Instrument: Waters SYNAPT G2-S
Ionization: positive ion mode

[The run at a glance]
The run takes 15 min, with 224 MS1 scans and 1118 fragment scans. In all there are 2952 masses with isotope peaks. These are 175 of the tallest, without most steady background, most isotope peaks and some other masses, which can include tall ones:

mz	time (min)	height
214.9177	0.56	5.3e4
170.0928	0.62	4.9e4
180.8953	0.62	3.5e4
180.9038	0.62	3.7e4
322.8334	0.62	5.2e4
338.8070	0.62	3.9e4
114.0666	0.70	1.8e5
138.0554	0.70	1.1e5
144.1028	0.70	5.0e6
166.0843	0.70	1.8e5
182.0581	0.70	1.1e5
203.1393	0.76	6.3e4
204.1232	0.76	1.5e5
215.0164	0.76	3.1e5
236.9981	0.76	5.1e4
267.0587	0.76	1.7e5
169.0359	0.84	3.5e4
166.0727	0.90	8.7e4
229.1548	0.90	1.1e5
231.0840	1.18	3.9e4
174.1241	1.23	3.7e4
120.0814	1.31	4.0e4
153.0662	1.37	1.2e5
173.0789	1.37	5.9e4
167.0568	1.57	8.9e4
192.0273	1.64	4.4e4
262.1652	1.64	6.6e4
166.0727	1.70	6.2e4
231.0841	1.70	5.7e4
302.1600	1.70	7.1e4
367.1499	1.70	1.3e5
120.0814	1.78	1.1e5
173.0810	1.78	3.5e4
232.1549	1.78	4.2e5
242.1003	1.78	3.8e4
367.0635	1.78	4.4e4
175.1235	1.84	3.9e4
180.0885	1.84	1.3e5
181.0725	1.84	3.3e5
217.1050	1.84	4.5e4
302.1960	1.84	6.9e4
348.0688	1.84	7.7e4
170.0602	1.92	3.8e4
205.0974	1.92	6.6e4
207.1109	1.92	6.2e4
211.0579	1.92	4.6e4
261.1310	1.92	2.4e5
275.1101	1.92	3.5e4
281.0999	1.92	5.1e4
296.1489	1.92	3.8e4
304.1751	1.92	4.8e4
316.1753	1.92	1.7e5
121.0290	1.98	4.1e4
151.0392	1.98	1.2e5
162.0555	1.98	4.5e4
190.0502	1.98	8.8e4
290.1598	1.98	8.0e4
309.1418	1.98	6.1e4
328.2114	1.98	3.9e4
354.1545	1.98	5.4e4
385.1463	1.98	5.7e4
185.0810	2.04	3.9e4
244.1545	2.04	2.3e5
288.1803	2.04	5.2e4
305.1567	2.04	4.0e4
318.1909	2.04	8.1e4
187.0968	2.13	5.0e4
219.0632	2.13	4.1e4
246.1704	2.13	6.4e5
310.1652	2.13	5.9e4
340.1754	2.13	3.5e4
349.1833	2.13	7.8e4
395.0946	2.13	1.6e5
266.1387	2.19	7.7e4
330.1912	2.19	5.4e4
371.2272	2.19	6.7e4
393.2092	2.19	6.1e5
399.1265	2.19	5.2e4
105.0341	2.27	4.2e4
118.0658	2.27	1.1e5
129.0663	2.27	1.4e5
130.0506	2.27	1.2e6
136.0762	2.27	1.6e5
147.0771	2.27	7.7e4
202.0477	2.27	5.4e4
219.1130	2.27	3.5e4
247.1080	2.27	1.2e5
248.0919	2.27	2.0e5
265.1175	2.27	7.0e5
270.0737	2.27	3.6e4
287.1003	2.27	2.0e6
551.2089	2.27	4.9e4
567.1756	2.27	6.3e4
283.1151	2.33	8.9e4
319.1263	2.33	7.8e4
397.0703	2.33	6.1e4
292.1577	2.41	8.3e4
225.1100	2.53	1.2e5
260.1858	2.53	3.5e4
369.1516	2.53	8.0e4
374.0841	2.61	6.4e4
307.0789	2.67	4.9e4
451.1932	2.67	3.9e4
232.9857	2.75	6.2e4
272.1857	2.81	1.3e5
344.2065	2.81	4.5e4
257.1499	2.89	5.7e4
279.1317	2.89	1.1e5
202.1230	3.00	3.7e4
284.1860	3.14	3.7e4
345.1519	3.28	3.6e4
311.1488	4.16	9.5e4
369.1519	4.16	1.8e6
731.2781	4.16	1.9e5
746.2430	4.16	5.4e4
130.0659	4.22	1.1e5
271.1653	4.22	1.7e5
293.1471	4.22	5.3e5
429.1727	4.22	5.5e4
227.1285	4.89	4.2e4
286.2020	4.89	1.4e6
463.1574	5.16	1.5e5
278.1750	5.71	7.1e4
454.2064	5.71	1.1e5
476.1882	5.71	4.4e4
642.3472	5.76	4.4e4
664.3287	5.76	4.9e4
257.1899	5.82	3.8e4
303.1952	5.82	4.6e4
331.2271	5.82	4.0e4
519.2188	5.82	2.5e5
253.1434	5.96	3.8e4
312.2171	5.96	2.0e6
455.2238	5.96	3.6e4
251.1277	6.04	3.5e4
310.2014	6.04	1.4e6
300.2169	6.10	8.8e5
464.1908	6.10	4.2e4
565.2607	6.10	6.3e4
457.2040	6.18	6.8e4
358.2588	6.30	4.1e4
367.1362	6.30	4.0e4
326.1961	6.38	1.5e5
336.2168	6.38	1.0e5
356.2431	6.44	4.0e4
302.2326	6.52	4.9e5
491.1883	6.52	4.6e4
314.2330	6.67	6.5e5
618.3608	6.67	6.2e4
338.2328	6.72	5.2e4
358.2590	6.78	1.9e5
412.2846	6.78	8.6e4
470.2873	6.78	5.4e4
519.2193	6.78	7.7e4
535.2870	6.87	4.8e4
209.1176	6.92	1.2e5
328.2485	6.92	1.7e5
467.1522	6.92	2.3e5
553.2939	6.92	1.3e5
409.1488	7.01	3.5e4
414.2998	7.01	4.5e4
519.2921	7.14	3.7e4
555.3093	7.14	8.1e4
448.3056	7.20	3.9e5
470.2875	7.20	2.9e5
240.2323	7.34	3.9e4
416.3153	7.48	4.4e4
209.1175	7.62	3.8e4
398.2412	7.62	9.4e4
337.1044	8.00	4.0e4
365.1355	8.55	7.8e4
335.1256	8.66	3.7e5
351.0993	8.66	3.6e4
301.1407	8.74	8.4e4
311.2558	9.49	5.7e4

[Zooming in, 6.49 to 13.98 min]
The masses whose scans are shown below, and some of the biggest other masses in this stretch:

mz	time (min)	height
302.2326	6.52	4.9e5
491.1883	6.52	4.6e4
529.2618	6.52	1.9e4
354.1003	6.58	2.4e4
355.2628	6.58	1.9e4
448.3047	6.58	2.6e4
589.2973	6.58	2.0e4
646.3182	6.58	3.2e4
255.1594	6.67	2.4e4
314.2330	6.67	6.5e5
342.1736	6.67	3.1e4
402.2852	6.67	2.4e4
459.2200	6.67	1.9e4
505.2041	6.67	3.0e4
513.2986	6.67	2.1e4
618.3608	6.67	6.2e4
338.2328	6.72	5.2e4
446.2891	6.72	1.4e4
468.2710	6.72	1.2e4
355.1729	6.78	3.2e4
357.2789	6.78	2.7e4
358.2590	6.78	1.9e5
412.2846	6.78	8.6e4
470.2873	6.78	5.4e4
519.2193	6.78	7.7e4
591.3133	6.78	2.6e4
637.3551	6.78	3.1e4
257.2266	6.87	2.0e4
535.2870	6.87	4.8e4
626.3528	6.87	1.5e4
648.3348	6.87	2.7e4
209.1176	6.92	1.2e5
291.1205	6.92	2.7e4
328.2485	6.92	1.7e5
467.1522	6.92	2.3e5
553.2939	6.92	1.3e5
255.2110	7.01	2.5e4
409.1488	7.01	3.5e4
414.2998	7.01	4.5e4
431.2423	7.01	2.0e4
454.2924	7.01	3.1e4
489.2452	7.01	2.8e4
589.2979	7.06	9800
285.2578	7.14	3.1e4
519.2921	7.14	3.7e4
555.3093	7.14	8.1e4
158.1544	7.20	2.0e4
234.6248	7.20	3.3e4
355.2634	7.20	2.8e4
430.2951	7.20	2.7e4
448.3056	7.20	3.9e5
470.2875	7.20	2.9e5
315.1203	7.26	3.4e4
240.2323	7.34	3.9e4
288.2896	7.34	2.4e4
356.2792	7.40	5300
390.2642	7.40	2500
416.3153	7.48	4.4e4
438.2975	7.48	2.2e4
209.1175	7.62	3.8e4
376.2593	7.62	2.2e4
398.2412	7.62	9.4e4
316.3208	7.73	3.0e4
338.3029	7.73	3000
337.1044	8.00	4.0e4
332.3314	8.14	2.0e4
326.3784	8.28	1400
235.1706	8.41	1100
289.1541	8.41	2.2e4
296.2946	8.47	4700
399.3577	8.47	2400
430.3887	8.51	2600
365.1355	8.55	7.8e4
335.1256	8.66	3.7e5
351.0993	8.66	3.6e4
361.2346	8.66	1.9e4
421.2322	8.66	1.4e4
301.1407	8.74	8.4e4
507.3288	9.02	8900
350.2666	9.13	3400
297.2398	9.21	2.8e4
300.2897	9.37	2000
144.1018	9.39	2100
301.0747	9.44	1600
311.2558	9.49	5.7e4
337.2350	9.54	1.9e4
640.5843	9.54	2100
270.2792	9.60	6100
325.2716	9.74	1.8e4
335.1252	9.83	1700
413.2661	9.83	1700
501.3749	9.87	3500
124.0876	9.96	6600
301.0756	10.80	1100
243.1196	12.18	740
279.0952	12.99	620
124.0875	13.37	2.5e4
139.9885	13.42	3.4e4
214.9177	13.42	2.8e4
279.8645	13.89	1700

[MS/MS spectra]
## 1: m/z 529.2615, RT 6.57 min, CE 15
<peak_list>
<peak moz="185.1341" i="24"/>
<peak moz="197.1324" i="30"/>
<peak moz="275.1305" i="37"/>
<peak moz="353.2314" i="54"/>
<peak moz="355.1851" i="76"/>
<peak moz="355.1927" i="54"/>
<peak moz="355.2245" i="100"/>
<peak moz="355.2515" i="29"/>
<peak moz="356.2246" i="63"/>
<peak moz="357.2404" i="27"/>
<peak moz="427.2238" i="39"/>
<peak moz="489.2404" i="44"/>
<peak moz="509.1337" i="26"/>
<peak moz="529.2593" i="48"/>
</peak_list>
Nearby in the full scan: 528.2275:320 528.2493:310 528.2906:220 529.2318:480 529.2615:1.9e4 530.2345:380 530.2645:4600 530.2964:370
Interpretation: Neutral losses: C6H8O6 to 353.2314.

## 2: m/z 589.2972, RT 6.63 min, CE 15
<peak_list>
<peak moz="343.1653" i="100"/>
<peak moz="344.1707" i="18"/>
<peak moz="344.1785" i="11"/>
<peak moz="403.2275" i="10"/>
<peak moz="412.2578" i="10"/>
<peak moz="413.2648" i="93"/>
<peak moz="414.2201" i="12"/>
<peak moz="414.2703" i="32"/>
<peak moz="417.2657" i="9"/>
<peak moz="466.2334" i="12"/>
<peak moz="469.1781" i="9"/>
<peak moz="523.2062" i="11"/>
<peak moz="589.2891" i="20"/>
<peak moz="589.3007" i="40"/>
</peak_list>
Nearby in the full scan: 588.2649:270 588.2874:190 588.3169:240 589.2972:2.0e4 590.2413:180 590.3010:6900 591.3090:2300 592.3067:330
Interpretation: Tentative composition C30H46NaO10+. This ion alone may not settle the call.

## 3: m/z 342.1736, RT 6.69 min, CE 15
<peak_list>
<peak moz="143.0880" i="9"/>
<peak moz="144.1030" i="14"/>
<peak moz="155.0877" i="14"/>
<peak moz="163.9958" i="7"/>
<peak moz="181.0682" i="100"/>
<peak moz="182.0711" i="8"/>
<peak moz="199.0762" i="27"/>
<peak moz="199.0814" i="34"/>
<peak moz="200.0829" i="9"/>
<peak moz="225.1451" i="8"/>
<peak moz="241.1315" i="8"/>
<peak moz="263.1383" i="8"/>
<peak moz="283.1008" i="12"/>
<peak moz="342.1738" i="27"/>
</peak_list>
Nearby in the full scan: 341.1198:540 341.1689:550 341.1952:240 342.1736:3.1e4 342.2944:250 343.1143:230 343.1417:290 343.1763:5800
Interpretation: Likely formula C17H27NO4S ([M+H]+, ion C17H28NO4S+). This scan alone may not settle the call. (p = 0.83).
Possible structures for C17H27NO4S [M+H]+ (probability): 0.16 CCCCCc1ccc(C(=O)OC(CC(=O)[O-])C[N+](C)(C)C)s1 (in silico) | 0.84 not listed
Assigned peaks: 342.1738 C17H28NO4S+ precursor | 283.1008 C14H19O4S+ (C3H9N lost) | 181.0682 C10H13OS+ | 155.0877 C9H15S+ | 144.1030 C7H14NO2+ | 143.0880 C8H15S+

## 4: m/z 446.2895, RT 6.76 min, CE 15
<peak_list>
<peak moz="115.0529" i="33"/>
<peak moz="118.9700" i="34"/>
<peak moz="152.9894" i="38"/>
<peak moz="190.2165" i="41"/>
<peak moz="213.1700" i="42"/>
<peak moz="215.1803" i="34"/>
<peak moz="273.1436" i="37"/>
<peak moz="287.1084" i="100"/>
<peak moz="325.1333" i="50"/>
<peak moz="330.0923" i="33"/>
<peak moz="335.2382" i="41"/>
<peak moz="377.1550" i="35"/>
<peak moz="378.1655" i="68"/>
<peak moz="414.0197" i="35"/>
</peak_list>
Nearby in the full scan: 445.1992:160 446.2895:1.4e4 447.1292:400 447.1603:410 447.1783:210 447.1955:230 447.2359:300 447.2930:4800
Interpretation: Tentative composition C26H40NO5+. This scan alone may not settle the call. Some main peaks are unassigned, so the spectrum may be mixed.

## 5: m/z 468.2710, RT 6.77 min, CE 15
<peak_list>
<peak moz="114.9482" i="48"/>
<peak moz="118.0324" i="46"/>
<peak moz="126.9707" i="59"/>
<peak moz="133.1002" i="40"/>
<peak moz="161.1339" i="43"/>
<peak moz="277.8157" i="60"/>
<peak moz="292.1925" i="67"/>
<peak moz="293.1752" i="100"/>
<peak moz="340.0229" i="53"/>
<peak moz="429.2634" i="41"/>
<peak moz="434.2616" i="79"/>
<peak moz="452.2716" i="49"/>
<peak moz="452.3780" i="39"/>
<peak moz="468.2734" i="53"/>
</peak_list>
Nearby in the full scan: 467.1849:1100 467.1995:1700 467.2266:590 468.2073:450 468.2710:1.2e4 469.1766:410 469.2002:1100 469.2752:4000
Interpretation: Tentative composition C26H39NNaO5+. This ion alone may not settle the call. Some main peaks are unassigned, so the spectrum may be mixed.

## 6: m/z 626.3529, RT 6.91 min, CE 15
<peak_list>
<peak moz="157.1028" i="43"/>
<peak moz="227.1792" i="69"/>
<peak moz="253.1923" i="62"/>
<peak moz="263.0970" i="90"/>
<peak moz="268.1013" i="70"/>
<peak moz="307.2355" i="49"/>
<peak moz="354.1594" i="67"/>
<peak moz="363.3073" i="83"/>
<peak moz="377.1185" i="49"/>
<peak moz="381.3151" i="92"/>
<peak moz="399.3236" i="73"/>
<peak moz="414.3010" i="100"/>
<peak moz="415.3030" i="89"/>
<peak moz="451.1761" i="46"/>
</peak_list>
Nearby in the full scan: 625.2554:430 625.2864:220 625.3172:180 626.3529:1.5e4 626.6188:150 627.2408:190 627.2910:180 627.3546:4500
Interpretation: Tentative composition C32H52NO11+. This scan alone may not settle the call. (p = 0.82).
Possible structures for C32H51NO11 [M+H]+ (probability): 0.13 Glycochenodeoxycholic acid 3-glucuronide, CC(CCC(=O)NCC(=O)O)C1CCC2C3C(O)CC4CC(OC5OC(C(=O)O)C(O)C(O)C5O)CCC4(C)C3CCC12C | 0.04 CC(CCC(=O)NCC(=O)O)C1CCC2C3CCC4CC(OC5OC(C(=O)O)C(O)C(O)C5O)CCC4(C)C3CC(O)C12C (in silico) | 0.83 not listed
Assigned peaks: 414.3010 C26H40NO3+ | 399.3236 C27H43O2+ | 381.3151 C27H41O+ | 363.3073 C27H39+ | 268.1013 C9H18NO8+ | 227.1792 C17H23+

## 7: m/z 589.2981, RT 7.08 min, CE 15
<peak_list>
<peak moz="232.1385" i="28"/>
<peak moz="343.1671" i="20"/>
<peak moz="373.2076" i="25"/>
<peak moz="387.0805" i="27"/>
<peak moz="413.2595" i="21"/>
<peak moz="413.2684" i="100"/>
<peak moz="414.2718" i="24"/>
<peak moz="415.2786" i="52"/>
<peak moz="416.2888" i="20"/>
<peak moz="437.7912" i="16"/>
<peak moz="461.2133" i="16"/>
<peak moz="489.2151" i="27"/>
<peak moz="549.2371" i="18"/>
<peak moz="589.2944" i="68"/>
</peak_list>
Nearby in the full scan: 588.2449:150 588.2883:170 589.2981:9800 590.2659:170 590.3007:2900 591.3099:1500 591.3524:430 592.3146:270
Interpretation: Tentative composition C30H46NaO10+. This scan alone may not settle the call.

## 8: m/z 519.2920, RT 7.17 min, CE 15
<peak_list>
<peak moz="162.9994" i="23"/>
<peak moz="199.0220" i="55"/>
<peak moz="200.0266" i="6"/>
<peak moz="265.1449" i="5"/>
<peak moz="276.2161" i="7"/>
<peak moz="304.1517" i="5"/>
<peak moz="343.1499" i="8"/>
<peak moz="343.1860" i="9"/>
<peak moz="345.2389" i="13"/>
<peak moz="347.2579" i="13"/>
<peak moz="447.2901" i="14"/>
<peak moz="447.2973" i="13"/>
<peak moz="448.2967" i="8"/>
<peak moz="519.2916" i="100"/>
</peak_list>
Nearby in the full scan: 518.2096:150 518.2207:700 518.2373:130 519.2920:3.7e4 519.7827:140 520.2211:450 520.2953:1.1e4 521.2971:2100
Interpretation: Tentative composition C27H44NaO8+. (p = 0.66).
Assigned peaks: 519.2916 C27H44NaO8+ precursor | 447.2973 C23H43O8+ (C4HNa lost) | 345.2389 C20H34NaO3+ | 343.1860 C19H28NaO4+ | 343.1499 C18H24NaO5+ | 265.1449 C15H21O4+ | 199.0220 C6H8NaO6+ | 162.9994 C6H4NaO4+

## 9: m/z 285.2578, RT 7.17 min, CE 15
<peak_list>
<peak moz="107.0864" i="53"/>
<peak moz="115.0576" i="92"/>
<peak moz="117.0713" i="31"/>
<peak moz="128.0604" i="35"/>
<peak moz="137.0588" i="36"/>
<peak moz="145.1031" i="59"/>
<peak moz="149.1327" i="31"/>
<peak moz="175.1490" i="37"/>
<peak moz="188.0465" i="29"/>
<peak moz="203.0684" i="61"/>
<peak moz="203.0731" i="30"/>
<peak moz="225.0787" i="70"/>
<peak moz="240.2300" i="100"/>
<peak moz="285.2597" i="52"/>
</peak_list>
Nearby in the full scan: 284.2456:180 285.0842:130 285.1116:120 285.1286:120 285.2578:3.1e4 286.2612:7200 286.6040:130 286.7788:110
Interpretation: Tentative composition C21H33+. This scan alone may not settle the call. Some main peaks are unassigned, so the spectrum may be mixed.

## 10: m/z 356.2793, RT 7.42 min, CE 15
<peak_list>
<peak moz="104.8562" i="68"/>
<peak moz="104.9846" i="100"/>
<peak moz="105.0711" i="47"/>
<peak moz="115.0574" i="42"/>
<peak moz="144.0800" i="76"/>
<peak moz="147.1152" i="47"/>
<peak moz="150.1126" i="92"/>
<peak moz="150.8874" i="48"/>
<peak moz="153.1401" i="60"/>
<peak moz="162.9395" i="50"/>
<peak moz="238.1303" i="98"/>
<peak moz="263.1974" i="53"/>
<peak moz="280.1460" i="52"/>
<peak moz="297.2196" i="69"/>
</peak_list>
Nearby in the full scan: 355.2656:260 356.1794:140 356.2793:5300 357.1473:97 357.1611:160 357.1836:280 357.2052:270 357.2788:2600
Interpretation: Tentative composition C20H38NO4+. This scan alone may not settle the call. Some main peaks are unassigned, so the spectrum may be mixed.

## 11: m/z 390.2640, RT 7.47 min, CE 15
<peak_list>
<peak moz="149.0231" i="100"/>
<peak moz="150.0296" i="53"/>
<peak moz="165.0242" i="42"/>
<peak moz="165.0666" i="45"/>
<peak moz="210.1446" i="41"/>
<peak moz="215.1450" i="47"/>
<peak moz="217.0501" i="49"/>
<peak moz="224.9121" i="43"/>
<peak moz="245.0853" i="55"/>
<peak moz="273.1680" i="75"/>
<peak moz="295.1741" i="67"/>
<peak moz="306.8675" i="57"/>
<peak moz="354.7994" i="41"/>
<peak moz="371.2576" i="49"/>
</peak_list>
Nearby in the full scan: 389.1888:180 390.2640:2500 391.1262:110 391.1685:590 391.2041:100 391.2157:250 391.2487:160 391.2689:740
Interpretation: Tentative composition C23H36NO4+. Some main peaks are unassigned, so the spectrum may be mixed.

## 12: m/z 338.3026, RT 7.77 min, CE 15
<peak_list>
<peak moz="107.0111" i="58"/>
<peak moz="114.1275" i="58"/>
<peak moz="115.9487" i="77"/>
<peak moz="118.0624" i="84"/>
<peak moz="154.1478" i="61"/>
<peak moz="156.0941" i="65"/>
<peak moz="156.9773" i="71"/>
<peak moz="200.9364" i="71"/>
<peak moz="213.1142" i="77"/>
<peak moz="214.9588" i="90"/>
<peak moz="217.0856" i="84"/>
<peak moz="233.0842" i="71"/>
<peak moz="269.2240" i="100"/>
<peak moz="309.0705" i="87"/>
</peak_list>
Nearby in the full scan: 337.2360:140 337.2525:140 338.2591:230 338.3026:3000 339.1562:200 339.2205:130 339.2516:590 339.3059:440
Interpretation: Tentative composition C19H41NNaO2+. This ion alone may not settle the call. Some main peaks are unassigned, so the spectrum may be mixed.

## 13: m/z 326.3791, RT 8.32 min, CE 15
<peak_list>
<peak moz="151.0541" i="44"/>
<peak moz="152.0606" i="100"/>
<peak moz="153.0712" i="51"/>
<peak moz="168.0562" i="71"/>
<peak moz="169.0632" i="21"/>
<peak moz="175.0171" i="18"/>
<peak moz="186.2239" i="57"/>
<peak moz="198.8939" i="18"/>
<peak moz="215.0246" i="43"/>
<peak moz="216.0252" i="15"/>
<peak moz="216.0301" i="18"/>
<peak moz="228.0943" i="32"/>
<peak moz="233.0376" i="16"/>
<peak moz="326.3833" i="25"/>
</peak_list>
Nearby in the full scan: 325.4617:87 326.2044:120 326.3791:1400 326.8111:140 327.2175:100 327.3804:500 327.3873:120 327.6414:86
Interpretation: Tentative composition C22H48N+. This scan alone may not settle the call. Some main peaks are unassigned, so the spectrum may be mixed. The spectrum may be mixed.

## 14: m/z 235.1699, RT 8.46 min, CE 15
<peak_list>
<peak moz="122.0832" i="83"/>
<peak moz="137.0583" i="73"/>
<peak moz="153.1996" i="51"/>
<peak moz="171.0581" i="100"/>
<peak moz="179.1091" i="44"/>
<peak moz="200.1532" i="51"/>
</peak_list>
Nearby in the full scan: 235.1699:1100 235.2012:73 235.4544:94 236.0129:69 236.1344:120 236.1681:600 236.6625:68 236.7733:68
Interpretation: The ion is C15H23O2+. This scan alone may not settle the call. Some main peaks are unassigned, so the spectrum may be mixed. The spectrum may be mixed.

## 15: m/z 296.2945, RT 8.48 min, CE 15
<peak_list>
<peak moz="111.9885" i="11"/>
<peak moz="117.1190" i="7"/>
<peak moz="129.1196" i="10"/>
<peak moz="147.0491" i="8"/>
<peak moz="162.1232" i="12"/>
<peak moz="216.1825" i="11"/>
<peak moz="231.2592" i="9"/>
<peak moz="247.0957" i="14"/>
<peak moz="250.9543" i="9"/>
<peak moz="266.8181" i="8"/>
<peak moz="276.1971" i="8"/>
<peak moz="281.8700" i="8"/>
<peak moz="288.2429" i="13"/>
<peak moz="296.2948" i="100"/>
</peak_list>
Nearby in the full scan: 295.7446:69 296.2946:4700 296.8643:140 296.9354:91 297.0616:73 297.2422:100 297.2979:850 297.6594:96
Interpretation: Tentative composition C19H38NO+. May be an in-source fragment.

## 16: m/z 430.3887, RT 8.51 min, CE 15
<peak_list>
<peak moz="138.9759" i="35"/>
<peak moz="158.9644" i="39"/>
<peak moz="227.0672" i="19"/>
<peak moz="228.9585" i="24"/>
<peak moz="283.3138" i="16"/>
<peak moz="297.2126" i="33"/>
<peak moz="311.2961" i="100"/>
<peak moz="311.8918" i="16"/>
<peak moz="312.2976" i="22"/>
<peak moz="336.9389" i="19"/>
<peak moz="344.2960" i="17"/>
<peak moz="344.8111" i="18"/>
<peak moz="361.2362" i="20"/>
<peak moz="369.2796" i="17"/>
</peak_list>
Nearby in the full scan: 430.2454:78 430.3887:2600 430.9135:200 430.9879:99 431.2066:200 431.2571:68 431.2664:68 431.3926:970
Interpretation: Tentative composition C25H52NO4+. Some main peaks are unassigned, so the spectrum may be mixed.

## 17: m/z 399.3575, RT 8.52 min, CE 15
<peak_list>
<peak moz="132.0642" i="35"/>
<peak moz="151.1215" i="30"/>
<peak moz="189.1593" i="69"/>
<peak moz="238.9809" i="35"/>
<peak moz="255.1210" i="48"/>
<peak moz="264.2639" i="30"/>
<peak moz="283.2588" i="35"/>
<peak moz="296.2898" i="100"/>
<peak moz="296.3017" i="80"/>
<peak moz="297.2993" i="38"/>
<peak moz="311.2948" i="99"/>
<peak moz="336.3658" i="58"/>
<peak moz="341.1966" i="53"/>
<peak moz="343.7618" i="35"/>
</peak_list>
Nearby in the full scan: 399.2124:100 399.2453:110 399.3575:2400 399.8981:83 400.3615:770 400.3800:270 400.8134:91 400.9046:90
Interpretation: Tentative composition C23H47N2O3+.

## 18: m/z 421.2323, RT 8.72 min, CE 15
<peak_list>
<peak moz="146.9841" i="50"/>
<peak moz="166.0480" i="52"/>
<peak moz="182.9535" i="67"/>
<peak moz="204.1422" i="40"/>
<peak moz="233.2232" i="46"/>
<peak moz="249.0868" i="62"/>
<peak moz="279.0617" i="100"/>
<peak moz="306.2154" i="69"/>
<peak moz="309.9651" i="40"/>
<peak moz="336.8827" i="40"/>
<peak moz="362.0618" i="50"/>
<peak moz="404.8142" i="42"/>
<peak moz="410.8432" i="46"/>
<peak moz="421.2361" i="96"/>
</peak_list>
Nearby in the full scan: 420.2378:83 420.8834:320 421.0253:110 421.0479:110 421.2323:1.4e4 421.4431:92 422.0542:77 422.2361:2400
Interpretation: Tentative composition C18H39NaO7P+. This scan alone may not settle the call.

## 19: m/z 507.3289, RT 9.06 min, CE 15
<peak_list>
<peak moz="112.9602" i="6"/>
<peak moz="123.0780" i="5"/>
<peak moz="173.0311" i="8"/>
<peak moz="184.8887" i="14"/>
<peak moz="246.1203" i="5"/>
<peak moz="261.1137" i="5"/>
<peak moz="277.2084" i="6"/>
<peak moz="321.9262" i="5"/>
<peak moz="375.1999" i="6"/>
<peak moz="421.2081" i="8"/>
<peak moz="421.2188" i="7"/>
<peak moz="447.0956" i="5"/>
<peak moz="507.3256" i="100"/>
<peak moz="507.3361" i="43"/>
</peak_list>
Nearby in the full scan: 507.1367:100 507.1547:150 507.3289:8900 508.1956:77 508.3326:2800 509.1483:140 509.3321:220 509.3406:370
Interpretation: Tentative composition C29H47O7+. This scan alone may not settle the call.

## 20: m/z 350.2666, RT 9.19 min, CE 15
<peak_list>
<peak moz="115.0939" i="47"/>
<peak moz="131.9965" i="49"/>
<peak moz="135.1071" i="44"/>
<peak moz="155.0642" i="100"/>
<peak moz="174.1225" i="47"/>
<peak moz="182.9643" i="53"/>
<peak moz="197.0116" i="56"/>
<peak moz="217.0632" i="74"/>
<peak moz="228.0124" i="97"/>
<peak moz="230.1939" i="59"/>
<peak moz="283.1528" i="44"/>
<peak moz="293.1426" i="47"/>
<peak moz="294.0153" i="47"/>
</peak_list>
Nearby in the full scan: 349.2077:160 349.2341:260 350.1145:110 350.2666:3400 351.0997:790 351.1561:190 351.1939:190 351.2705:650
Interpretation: Tentative composition C19H37NNaO3+. This ion alone may not settle the call. Some main peaks are unassigned, so the spectrum may be mixed.

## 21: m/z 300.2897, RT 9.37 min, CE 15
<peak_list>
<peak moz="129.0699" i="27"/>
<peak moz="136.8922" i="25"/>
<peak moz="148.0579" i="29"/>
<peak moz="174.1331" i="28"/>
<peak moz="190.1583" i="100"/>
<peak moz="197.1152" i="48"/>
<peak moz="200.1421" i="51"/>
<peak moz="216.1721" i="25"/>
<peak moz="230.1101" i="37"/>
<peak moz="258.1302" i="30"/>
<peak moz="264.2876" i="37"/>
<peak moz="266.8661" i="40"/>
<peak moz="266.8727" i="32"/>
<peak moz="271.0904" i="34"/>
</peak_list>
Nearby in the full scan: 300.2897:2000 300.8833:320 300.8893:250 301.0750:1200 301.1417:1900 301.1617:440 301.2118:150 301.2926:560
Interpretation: Tentative composition C18H38NO2+. Some main peaks are unassigned, so the spectrum may be mixed.

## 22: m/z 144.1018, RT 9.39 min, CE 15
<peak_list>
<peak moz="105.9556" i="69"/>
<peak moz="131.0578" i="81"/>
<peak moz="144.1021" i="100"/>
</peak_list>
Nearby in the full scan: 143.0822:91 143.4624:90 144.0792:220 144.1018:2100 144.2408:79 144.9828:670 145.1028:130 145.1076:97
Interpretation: Tentative composition C7H14NO2+. Some main peaks are unassigned, so the spectrum may be mixed.

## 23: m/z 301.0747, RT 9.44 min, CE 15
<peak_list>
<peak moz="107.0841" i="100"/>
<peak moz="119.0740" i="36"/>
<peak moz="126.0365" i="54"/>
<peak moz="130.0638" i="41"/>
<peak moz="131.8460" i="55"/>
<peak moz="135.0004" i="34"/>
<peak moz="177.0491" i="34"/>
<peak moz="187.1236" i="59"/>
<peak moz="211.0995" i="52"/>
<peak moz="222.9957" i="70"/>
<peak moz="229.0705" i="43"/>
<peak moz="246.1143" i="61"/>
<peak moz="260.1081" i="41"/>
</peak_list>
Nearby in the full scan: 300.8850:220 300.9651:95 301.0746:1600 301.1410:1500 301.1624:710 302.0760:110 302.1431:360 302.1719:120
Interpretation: Tentative composition C18H15NaOP+. This ion alone may not settle the call. Some main peaks are unassigned, so the spectrum may be mixed. The spectrum may be mixed.

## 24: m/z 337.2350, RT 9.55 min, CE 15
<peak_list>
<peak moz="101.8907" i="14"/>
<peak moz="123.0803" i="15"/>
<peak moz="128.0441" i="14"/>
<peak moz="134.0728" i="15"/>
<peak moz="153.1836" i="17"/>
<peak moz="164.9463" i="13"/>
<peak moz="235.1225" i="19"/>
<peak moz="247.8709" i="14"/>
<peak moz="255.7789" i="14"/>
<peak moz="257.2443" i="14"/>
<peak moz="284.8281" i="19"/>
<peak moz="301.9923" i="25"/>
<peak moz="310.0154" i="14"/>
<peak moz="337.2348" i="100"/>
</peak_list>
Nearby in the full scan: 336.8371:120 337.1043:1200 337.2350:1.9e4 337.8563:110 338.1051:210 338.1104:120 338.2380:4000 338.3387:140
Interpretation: Tentative composition C18H34NaO4+. This ion alone may not settle the call. Some main peaks are unassigned, so the spectrum may be mixed.

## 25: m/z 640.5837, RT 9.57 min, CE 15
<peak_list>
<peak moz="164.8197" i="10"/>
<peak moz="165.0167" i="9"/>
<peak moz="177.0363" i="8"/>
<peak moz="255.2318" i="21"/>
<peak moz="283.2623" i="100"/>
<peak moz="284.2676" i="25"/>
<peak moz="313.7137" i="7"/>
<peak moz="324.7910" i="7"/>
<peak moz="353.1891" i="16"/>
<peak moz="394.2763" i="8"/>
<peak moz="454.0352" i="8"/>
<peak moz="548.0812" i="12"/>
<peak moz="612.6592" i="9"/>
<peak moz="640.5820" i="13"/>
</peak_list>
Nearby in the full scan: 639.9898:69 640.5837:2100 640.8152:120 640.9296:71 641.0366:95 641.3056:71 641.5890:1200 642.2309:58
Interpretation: Tentative composition C39H78NO5+. This scan alone may not settle the call. (p = 0.85).
Assigned peaks: 640.5820 C39H78NO5+ precursor | 283.2623 C18H35O2+ | 255.2318 C16H31O2+

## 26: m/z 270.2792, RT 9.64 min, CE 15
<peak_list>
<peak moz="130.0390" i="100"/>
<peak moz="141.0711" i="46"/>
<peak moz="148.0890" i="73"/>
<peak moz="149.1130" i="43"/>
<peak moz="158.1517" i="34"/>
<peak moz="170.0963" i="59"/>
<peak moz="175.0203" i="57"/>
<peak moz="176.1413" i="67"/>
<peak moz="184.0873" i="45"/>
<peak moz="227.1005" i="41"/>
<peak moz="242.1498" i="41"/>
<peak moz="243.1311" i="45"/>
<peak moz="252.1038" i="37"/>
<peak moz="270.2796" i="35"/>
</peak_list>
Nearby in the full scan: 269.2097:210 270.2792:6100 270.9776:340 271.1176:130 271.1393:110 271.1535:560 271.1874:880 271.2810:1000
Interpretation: The ion is C17H36NO+. This scan alone may not settle the call. Some main peaks are unassigned, so the spectrum may be mixed.

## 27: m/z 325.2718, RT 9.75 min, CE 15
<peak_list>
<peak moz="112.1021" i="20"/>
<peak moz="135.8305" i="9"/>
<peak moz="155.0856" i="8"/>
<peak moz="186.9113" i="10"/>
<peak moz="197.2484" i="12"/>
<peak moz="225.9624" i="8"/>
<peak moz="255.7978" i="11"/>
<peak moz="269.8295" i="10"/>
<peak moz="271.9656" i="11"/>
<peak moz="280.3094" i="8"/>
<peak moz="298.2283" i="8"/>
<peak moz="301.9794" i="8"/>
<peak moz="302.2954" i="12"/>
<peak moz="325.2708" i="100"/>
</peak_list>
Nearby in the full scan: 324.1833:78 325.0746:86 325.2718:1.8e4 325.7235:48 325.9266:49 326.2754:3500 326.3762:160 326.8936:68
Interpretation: No annotation.

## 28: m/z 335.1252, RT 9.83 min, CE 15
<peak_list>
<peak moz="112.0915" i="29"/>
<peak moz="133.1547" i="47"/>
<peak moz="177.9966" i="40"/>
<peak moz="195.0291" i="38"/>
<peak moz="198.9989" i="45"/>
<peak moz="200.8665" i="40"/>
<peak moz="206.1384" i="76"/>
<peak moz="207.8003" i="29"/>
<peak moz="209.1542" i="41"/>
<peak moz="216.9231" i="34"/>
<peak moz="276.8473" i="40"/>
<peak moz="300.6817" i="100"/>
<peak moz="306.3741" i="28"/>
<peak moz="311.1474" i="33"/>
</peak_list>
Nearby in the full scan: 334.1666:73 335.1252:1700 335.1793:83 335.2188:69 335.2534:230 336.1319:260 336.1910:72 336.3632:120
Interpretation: Unassigned.

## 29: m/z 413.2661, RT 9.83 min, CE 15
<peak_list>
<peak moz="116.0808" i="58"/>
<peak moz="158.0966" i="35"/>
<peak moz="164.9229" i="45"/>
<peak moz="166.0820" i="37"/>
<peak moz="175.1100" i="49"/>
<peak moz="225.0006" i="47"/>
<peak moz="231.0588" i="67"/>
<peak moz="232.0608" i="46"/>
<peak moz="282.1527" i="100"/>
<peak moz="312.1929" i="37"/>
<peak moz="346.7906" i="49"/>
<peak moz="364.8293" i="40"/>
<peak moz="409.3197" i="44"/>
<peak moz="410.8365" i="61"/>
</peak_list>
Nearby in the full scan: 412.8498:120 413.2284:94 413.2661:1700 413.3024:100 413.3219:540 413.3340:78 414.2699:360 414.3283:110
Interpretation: By mass alone: 158.0966 C11H12N+, 116.0808 C4H10N3O+.

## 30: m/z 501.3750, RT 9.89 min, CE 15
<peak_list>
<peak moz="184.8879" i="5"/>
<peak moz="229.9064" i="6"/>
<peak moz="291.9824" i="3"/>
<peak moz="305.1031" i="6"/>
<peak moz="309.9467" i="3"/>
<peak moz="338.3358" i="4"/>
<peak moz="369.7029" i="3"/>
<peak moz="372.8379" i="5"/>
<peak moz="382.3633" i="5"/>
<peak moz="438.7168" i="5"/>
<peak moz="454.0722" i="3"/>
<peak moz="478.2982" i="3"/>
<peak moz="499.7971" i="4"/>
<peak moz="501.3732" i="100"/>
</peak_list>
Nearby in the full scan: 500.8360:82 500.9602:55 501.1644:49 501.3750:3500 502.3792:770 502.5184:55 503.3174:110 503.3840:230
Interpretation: Tentative composition C26H54NaO7+. This ion alone may not settle the call.

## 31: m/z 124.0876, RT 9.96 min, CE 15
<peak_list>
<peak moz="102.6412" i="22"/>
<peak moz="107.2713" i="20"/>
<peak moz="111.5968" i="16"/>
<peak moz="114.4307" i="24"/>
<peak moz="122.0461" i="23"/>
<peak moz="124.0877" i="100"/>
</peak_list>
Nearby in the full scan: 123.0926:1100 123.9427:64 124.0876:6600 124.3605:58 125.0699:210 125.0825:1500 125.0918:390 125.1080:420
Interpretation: The ion is C6H10N3+. This scan alone may not settle the call. Some main peaks are unassigned, so the spectrum may be mixed.

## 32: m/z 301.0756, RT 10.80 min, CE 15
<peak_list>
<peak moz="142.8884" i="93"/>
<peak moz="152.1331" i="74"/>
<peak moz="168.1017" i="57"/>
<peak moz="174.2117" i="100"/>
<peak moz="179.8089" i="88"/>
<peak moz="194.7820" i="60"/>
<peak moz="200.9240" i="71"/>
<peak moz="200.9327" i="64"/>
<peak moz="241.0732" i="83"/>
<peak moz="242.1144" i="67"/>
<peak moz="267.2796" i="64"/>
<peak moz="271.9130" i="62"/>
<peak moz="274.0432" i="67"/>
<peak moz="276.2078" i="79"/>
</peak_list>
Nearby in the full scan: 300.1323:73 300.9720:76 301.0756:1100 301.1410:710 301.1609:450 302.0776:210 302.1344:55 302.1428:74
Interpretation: The ion is C18H15NaOP+. This ion alone may not settle the call. Some main peaks are unassigned, so the spectrum may be mixed. The spectrum may be mixed.

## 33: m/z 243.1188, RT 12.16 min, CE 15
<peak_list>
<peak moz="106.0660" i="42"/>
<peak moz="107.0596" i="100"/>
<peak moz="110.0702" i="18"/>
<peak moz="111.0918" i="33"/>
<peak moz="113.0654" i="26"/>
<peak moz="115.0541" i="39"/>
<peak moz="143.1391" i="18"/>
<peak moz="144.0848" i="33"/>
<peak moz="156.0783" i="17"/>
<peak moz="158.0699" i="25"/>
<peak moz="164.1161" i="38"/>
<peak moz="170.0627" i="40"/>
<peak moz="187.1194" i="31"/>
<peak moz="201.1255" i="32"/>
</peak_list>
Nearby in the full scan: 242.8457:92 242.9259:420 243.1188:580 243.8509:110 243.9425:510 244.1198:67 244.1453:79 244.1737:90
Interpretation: By mass alone: 115.0541 C9H7+, 106.0660 C7H8N+. The spectrum may be mixed.

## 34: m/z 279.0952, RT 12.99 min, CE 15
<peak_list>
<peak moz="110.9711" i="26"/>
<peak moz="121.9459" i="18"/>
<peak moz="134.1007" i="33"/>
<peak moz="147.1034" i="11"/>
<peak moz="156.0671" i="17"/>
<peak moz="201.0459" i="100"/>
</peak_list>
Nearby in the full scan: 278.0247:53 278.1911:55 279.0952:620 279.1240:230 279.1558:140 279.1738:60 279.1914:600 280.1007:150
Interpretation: The ion is C18H16OP+. This scan alone may not settle the call. The spectrum may be mixed.

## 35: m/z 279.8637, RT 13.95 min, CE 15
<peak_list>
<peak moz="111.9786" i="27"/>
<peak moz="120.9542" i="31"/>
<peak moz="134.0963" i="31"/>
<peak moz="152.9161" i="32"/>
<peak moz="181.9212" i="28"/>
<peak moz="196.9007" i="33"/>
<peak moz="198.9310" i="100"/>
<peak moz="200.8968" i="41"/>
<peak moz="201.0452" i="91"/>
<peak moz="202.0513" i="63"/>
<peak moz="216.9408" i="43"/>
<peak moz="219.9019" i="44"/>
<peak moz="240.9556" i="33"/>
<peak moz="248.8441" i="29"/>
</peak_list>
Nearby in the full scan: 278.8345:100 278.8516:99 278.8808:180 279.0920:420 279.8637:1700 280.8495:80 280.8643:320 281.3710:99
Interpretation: Unassigned.

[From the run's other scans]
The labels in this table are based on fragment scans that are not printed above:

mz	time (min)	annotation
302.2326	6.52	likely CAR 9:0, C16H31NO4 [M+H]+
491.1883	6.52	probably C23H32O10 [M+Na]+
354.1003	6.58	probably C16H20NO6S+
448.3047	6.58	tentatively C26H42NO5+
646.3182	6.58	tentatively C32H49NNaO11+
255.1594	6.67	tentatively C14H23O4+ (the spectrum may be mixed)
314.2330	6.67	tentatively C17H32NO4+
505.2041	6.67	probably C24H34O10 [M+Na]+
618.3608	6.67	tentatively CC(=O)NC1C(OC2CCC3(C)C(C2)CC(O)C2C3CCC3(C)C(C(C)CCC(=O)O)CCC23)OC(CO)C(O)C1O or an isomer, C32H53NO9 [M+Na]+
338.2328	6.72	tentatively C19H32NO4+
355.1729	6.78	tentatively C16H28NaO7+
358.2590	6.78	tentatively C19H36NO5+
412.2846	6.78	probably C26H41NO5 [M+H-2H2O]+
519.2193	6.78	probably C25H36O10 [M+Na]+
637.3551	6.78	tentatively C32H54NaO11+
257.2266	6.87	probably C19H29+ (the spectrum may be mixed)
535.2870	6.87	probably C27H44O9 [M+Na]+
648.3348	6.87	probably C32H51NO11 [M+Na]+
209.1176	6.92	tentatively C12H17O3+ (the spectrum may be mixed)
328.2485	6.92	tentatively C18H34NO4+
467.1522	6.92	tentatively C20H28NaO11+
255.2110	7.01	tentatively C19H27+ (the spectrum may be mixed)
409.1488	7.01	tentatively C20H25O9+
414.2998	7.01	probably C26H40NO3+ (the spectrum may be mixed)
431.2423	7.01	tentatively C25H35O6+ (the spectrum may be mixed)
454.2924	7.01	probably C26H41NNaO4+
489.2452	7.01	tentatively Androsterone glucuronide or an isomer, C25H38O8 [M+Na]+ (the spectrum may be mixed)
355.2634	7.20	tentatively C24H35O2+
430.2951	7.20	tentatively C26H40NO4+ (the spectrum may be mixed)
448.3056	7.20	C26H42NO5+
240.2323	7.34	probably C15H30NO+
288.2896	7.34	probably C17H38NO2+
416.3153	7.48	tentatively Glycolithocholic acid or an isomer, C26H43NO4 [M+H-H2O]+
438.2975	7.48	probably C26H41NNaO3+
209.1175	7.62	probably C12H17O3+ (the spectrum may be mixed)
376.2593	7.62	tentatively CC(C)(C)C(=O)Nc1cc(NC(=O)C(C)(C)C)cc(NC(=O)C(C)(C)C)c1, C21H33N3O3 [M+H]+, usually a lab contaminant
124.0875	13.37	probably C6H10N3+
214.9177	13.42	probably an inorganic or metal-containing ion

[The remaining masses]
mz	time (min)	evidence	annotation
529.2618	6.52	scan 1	unlabelled
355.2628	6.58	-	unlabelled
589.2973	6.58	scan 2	tentatively C30H46NaO10+
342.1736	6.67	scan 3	probably C17H27NO4S [M+H]+
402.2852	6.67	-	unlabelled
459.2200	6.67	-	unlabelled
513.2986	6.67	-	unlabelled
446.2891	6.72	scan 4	tentatively C26H40NO5+ (the spectrum may be mixed)
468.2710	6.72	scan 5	tentatively C26H39NNaO5+ (the spectrum may be mixed)
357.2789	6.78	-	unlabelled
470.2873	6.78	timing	probably [M+Na]+ of the molecule that gives 412.2846 (C26H41NO5)
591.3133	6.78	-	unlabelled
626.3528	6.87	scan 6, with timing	probably [M+H]+ of the molecule that gives 648.3348 (C32H51NO11)
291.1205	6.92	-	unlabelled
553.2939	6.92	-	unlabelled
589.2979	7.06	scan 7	tentatively C30H46NaO10+
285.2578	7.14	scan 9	tentatively C21H33+ (the spectrum may be mixed)
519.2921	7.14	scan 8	tentatively C27H44NaO8+
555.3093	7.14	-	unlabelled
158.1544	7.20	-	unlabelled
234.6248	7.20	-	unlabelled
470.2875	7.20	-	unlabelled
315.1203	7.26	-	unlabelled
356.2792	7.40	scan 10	tentatively C20H38NO4+ (the spectrum may be mixed)
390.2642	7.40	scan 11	tentatively C23H36NO4+ (the spectrum may be mixed)
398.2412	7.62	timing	probably [M+Na]+ of the molecule that gives 376.2593 (C21H33N3O3), usually a lab contaminant
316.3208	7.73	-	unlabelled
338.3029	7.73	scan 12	tentatively C19H41NNaO2+ (the spectrum may be mixed)
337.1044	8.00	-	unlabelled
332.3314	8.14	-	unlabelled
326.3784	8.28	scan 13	tentatively C22H48N+ (the spectrum may be mixed)
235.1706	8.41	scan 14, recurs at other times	probably C15H23O2+ (the spectrum may be mixed) (perhaps background, or a peak's tail)
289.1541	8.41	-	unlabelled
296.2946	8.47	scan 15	tentatively C19H38NO+
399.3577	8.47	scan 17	tentatively C23H47N2O3+
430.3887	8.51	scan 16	tentatively C25H52NO4+ (the spectrum may be mixed)
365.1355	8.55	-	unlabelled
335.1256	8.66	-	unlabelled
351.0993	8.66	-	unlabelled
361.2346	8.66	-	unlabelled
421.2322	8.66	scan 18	tentatively C18H39NaO7P+
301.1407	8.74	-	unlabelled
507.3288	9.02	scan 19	tentatively C29H47O7+, in a PEG-type series, so probably a contaminant
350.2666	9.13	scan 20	tentatively C19H37NNaO3+ (the spectrum may be mixed)
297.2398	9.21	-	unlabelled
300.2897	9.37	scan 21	tentatively C18H38NO2+ (the spectrum may be mixed)
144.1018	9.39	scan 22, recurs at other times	tentatively C7H14NO2+ (the spectrum may be mixed) (perhaps background, or a peak's tail)
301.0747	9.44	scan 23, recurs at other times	tentatively C18H15NaOP+ (the spectrum may be mixed) (perhaps background, or a peak's tail)
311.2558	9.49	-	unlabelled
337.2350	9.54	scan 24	tentatively C18H34NaO4+ (the spectrum may be mixed)
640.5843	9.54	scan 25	tentatively C39H78NO5+
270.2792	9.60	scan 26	probably C17H36NO+ (the spectrum may be mixed)
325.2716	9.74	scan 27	unlabelled
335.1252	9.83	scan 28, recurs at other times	unlabelled (perhaps background, or a peak's tail)
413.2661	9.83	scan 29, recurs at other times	unlabelled (perhaps background, or a peak's tail)
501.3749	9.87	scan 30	tentatively C26H54NaO7+
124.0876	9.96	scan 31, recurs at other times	probably C6H10N3+ (the spectrum may be mixed) (perhaps background, or a peak's tail)
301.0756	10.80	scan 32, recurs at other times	probably C18H15NaOP+ (the spectrum may be mixed) (perhaps background, or a peak's tail)
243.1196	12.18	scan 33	unlabelled
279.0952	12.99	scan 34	probably C18H16OP+ (the spectrum may be mixed)
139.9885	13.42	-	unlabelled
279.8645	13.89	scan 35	unlabelled

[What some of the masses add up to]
- At 6.78 min, 2 masses probably come from one molecule, C26H41NO5: 412.2846 [M+H-2H2O]+ and 470.2873 [M+Na]+.
- At 6.87 min, 2 masses probably come from one molecule, C32H51NO11: 648.3348 [M+Na]+ and 626.3528 [M+H]+.
- At 7.62 min, 2 masses probably come from one molecule, tentatively CC(C)(C)C(=O)Nc1cc(NC(=O)C(C)(C)C)cc(NC(=O)C(C)(C)C)c1 (C21H33N3O3), usually a lab contaminant: 376.2593 [M+H]+ and 398.2412 [M+Na]+.